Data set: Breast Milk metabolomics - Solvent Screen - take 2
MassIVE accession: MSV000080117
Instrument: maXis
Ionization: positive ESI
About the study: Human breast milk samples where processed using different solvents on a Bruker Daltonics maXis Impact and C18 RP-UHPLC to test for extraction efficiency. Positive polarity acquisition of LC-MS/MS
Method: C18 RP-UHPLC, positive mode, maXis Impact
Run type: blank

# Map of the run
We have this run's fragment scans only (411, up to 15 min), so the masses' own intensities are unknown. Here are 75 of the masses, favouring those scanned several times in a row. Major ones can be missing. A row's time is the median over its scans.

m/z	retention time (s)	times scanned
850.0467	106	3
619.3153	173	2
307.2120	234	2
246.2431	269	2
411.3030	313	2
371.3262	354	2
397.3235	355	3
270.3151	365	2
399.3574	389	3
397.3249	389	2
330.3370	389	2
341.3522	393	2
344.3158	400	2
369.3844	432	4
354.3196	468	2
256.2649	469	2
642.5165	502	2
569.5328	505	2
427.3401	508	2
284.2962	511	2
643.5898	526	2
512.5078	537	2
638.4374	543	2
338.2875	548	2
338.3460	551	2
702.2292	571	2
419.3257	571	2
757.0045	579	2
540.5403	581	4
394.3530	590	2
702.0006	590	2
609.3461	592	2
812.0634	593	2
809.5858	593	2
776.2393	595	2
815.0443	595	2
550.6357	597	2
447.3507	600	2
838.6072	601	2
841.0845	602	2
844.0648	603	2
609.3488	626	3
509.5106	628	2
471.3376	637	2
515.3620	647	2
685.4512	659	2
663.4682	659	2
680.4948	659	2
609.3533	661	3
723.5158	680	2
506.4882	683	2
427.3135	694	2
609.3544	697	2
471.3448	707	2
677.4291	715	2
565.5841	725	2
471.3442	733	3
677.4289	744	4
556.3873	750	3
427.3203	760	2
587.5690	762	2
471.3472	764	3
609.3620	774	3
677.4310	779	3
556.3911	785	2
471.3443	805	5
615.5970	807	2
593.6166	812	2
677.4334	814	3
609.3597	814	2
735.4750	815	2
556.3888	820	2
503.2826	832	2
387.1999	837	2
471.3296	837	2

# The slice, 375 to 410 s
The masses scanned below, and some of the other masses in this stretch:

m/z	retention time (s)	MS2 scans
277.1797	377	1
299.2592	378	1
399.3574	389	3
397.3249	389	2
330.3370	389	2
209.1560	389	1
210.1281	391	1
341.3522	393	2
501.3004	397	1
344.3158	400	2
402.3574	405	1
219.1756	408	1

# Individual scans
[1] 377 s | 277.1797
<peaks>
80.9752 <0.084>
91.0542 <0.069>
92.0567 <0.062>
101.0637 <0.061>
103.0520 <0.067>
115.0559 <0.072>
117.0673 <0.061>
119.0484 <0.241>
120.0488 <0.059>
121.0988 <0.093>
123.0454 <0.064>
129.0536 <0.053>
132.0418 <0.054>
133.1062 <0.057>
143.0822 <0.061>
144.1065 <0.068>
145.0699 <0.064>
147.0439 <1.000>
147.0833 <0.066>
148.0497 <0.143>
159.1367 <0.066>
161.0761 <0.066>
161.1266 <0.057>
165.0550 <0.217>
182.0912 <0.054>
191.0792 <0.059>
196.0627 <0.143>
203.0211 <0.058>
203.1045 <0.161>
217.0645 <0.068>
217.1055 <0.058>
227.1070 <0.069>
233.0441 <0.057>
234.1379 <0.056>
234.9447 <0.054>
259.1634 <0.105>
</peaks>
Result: Likely formula C17H24O3 ([M+H]+, ion C17H25O3+). Confidence 0.80.
Annotated peaks:
91.0542 = C7H7+
115.0559 = C9H7+
119.0484 = C8H7O+
123.0454 = C7H7O2+
129.0536 = C6H9O3+
147.0439 = C9H7O2+
159.1367 = C9H19O2+
165.0550 = C9H9O3+
203.1045 = C13H15O2+

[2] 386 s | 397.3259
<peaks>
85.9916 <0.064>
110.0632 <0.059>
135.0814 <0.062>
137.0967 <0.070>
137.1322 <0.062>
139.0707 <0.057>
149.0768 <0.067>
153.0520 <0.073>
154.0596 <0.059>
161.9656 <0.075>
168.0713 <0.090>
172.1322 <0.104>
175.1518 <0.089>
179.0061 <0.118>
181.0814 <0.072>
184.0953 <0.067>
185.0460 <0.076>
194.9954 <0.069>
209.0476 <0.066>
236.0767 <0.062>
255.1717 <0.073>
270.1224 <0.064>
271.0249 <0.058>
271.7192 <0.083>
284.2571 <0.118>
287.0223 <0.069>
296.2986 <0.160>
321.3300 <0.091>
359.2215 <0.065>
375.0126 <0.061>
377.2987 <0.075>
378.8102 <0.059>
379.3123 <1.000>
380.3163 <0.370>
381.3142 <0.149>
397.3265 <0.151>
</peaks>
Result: Precursor loses H2O to 379.3123. Ranked ion formulas (unconfirmed): C26H41N2O+ 0.22.

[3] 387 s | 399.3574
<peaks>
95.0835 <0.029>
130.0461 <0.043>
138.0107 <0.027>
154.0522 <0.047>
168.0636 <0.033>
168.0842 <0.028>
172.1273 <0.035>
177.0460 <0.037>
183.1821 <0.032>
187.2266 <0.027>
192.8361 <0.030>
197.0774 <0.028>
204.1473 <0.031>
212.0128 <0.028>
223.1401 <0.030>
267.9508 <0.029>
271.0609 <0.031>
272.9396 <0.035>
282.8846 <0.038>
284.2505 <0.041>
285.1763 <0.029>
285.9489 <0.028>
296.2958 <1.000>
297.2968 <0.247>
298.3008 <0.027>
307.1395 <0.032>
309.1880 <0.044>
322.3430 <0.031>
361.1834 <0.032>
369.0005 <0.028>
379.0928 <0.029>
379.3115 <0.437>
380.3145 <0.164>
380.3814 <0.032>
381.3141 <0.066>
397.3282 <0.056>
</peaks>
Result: Likely pendecamaine, CCCCCCCCCCCCCCCC(=O)NCCC[N+](C)(C)CC(=O)[O-] or a close isomer (C23H46N2O3, [M+H]+). Confidence 0.76. Likely class: Carboxylic acids and derivatives.
Annotated peaks:
296.2958 = C19H38NO+

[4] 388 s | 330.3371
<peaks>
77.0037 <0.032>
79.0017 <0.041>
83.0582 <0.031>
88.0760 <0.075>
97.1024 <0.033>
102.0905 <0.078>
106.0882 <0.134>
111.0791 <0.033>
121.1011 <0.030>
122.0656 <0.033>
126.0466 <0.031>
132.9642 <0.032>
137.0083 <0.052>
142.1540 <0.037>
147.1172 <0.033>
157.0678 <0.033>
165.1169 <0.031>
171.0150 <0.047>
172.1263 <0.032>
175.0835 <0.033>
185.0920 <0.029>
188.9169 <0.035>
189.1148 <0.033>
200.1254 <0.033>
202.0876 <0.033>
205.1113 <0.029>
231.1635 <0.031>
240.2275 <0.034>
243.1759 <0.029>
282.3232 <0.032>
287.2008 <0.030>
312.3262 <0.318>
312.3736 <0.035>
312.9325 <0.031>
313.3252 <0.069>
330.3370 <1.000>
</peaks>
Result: Ion formula probably C20H44NO2+.

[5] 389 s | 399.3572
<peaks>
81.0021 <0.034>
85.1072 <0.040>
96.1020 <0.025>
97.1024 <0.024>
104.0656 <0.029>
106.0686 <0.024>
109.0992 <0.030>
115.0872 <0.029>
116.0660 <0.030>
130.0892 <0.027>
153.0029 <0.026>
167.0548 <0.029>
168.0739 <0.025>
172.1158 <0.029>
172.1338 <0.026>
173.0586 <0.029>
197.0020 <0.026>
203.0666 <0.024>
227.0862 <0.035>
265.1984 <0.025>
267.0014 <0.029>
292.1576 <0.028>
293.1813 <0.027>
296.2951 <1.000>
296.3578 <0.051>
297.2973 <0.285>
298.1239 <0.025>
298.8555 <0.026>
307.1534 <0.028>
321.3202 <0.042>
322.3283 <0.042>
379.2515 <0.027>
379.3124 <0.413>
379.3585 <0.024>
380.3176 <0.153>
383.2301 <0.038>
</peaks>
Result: Likely pendecamaine, CCCCCCCCCCCCCCCC(=O)NCCC[N+](C)(C)CC(=O)[O-] or a close isomer (C23H46N2O3, [M+H]+). Confidence 0.76. Likely class: Carboxylic acids and derivatives.
Annotated peaks:
296.2951 = C19H38NO+

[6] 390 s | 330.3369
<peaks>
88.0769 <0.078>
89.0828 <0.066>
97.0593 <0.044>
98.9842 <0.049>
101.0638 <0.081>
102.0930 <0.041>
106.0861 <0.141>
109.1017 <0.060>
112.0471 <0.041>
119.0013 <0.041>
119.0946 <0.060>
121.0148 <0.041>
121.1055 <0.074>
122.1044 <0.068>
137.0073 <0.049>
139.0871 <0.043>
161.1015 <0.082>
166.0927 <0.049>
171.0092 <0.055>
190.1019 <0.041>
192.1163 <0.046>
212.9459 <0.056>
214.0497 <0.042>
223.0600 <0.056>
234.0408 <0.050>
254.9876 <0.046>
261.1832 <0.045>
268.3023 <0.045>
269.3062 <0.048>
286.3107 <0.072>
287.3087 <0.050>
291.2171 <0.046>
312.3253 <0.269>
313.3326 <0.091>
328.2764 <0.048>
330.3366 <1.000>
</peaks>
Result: Ion formula probably C20H44NO2+.

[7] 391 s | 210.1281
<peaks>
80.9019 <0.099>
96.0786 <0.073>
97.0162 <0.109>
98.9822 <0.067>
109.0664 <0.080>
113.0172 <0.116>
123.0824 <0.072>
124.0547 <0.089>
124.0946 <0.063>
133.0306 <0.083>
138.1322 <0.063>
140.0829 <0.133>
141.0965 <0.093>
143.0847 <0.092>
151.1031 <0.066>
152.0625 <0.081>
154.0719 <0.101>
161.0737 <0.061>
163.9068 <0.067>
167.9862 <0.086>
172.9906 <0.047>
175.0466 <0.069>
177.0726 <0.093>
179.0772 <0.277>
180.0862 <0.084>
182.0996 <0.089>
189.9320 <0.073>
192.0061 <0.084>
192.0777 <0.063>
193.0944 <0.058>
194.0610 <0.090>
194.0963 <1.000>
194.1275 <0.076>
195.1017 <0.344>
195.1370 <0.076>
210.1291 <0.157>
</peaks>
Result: Ion formula probably C15H16N+.

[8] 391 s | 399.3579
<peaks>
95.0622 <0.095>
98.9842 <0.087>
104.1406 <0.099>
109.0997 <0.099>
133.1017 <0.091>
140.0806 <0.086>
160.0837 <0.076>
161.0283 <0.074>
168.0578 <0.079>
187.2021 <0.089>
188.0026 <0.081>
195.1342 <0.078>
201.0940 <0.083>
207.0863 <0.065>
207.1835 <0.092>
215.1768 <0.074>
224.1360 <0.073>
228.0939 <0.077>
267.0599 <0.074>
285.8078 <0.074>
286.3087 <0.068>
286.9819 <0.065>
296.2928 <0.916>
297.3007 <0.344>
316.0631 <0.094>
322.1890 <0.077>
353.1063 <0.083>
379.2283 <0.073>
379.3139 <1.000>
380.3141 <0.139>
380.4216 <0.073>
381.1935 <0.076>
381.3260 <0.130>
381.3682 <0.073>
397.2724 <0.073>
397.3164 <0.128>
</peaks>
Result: Ion formula probably C23H47N2O3+. Confidence 0.69.
Annotated peaks:
109.0997 = C8H13+
133.1017 = C10H13+
207.1835 = C13H23N2+
286.3087 = C18H40NO+
296.2928 = C19H38NO+
Structure candidates for C23H46N2O3 [M+H]+, most likely first:
pendecamaine, CCCCCCCCCCCCCCCC(=O)NCCC[N+](C)(C)CC(=O)[O-]: 0.49
something else: 0.51

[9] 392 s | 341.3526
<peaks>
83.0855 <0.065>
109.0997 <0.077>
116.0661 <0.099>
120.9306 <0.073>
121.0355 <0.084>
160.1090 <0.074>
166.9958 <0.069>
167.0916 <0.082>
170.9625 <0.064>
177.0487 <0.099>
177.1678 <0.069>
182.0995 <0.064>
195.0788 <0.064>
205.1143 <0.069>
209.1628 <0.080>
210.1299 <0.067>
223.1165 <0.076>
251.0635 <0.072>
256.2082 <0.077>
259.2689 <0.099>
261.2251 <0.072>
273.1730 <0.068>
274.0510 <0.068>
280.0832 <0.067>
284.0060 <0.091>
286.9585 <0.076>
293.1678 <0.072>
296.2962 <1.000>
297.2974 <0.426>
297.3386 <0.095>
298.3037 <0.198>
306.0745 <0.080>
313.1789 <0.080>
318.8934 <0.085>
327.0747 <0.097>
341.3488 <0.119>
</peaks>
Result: Precursor loses C2H7N to 296.2962. By mass alone: 83.0855 C6H11+.

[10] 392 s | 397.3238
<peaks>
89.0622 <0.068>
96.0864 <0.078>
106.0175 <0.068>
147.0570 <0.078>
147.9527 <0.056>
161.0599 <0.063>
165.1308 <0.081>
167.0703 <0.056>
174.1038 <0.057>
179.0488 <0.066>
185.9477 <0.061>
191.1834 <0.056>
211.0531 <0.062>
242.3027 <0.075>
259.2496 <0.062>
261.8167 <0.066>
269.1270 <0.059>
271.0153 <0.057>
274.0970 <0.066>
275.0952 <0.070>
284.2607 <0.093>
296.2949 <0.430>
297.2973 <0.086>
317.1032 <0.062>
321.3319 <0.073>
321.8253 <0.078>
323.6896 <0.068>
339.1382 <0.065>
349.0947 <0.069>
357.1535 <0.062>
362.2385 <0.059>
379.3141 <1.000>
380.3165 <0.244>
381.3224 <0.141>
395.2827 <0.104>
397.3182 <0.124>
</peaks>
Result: Precursor loses H2O to 379.3141. Ranked ion formulas (unconfirmed): C26H41N2O+ 0.35.

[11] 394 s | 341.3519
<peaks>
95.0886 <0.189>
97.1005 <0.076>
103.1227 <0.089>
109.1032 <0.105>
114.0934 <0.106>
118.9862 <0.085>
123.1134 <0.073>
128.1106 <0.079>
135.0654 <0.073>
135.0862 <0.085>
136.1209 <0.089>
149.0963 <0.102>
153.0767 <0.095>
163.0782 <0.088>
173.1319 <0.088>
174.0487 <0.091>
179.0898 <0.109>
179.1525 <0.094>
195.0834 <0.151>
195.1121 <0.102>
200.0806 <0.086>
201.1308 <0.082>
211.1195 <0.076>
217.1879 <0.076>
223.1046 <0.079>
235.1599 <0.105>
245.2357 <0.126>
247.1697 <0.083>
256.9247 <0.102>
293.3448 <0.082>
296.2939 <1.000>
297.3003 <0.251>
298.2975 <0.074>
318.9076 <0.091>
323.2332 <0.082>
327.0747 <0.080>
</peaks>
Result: Ion formula probably C21H45N2O+. The call may need more than this one scan. Confidence 0.58.
Annotated peaks:
97.1005 = C7H13+
103.1227 = C5H15N2+
296.2939 = C19H38NO+
Structure candidates for C21H44N2O [M+H]+, most likely first:
N-[3-(dimethylamino)propyl]hexadecanamide, CCCCCCCCCCCCCCCC(=O)NCCCN(C)C: 0.24
N-[2-(dimethylamino)ethyl]heptadecanamide, CCCCCCCCCCCCCCCCC(=O)NCCN(C)C: 0.03
something else: 0.73

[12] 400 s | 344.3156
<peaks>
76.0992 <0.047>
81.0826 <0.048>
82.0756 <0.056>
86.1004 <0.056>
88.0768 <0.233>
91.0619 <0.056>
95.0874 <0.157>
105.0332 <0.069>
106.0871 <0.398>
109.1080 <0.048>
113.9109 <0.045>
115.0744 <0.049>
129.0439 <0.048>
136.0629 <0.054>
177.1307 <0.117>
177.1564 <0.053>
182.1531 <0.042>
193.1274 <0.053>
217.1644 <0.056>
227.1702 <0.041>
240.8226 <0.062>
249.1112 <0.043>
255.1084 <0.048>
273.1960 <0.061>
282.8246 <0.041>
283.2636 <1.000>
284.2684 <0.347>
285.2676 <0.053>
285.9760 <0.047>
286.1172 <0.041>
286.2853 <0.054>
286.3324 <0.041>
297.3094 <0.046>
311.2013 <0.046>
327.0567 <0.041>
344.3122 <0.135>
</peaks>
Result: Likely formula C20H41NO3 ([M+H]+, ion C20H42NO3+). Confidence 0.96. Likely class: Fatty Acyls.
Annotated peaks:
88.0768 = C4H10NO+
106.0871 = C4H12NO2+
115.0744 = C6H11O2+
182.1531 = C11H20NO+
283.2636 = C18H35O2+
344.3122 = C20H42NO3+ (precursor)
Structure candidates for C20H41NO3 [M+H]+, most likely first:
N,N-bis(2-hydroxyethyl)hexadecanamide, CCCCCCCCCCCCCCCC(=O)N(CCO)CCO: 0.44
something else: 0.56

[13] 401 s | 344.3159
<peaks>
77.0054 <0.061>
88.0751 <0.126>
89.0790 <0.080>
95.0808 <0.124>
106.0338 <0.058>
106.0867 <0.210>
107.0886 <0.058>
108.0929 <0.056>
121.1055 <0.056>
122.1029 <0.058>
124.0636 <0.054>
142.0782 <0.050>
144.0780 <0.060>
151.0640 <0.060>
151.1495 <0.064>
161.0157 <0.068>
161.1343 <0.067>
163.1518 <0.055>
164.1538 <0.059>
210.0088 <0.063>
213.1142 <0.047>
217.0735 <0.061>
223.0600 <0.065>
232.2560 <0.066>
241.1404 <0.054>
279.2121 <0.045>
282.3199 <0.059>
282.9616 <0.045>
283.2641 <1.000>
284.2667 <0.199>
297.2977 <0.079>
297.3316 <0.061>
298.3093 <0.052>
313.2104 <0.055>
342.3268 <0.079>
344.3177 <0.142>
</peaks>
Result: Likely formula C20H41NO3 ([M+H]+, ion C20H42NO3+). Confidence 0.88. Likely class: Fatty Acyls.
Annotated peaks:
88.0751 = C4H10NO+
106.0867 = C4H12NO2+
151.1495 = C11H19+
283.2641 = C18H35O2+
298.3093 = C19H40NO+
344.3177 = C20H42NO3+ (precursor)
Structure candidates for C20H41NO3 [M+H]+, most likely first:
N,N-bis(2-hydroxyethyl)hexadecanamide, CCCCCCCCCCCCCCCC(=O)N(CCO)CCO: 0.38
something else: 0.62

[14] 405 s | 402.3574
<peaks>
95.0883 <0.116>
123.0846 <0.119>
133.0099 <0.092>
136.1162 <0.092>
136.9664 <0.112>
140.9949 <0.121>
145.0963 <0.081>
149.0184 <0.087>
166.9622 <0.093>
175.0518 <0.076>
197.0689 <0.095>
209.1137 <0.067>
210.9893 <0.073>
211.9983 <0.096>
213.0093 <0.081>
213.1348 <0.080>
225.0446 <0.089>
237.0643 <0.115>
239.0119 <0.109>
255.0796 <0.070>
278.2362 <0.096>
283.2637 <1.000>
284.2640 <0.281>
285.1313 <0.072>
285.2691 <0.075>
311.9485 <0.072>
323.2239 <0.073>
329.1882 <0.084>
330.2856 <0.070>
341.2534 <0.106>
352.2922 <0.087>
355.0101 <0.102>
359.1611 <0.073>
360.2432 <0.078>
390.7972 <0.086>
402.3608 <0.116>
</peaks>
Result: Ion formula probably C23H48NO4+. Much of the strong signal is not assigned to this ion.

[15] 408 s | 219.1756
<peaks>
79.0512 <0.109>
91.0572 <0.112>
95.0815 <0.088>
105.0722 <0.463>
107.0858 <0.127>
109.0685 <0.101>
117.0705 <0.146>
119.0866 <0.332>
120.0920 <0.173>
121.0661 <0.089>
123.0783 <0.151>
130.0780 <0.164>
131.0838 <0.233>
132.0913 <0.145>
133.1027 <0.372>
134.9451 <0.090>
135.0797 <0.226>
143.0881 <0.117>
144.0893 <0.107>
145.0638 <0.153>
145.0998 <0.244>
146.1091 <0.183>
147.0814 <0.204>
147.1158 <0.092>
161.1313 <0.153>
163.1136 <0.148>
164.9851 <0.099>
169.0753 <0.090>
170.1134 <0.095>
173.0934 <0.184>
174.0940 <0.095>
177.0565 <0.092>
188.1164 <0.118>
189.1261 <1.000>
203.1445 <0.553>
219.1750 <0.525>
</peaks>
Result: Ion formula probably C15H23O+. Confidence 0.84.
Annotated peaks:
107.0858 = C8H11+
117.0705 = C9H9+
119.0866 = C9H11+
121.0661 = C8H9O+
131.0838 = C10H11+
133.1027 = C10H13+
135.0797 = C9H11O+
145.0998 = C11H13+
147.0814 = C10H11O+
147.1158 = C11H15+
161.1313 = C12H17+
189.1261 = C13H17O+
203.1445 = C14H19O+
219.1750 = C15H23O+ (precursor)

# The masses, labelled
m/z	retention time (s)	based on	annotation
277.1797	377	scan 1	probably C17H24O3 [M+H]+
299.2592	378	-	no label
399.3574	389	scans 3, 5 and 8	likely pendecamaine or an isomer, C23H46N2O3 [M+H]+, usually a lab contaminant
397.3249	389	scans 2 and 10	no label
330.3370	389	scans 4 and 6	tentatively C20H44NO2+
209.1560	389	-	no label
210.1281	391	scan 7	tentatively C15H16N+
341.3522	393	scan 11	tentatively C21H45N2O+
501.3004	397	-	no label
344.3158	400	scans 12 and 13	probably C20H41NO3 [M+H]+
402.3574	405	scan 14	tentatively C23H48NO4+ (the spectrum may be mixed)
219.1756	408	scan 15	tentatively C15H23O+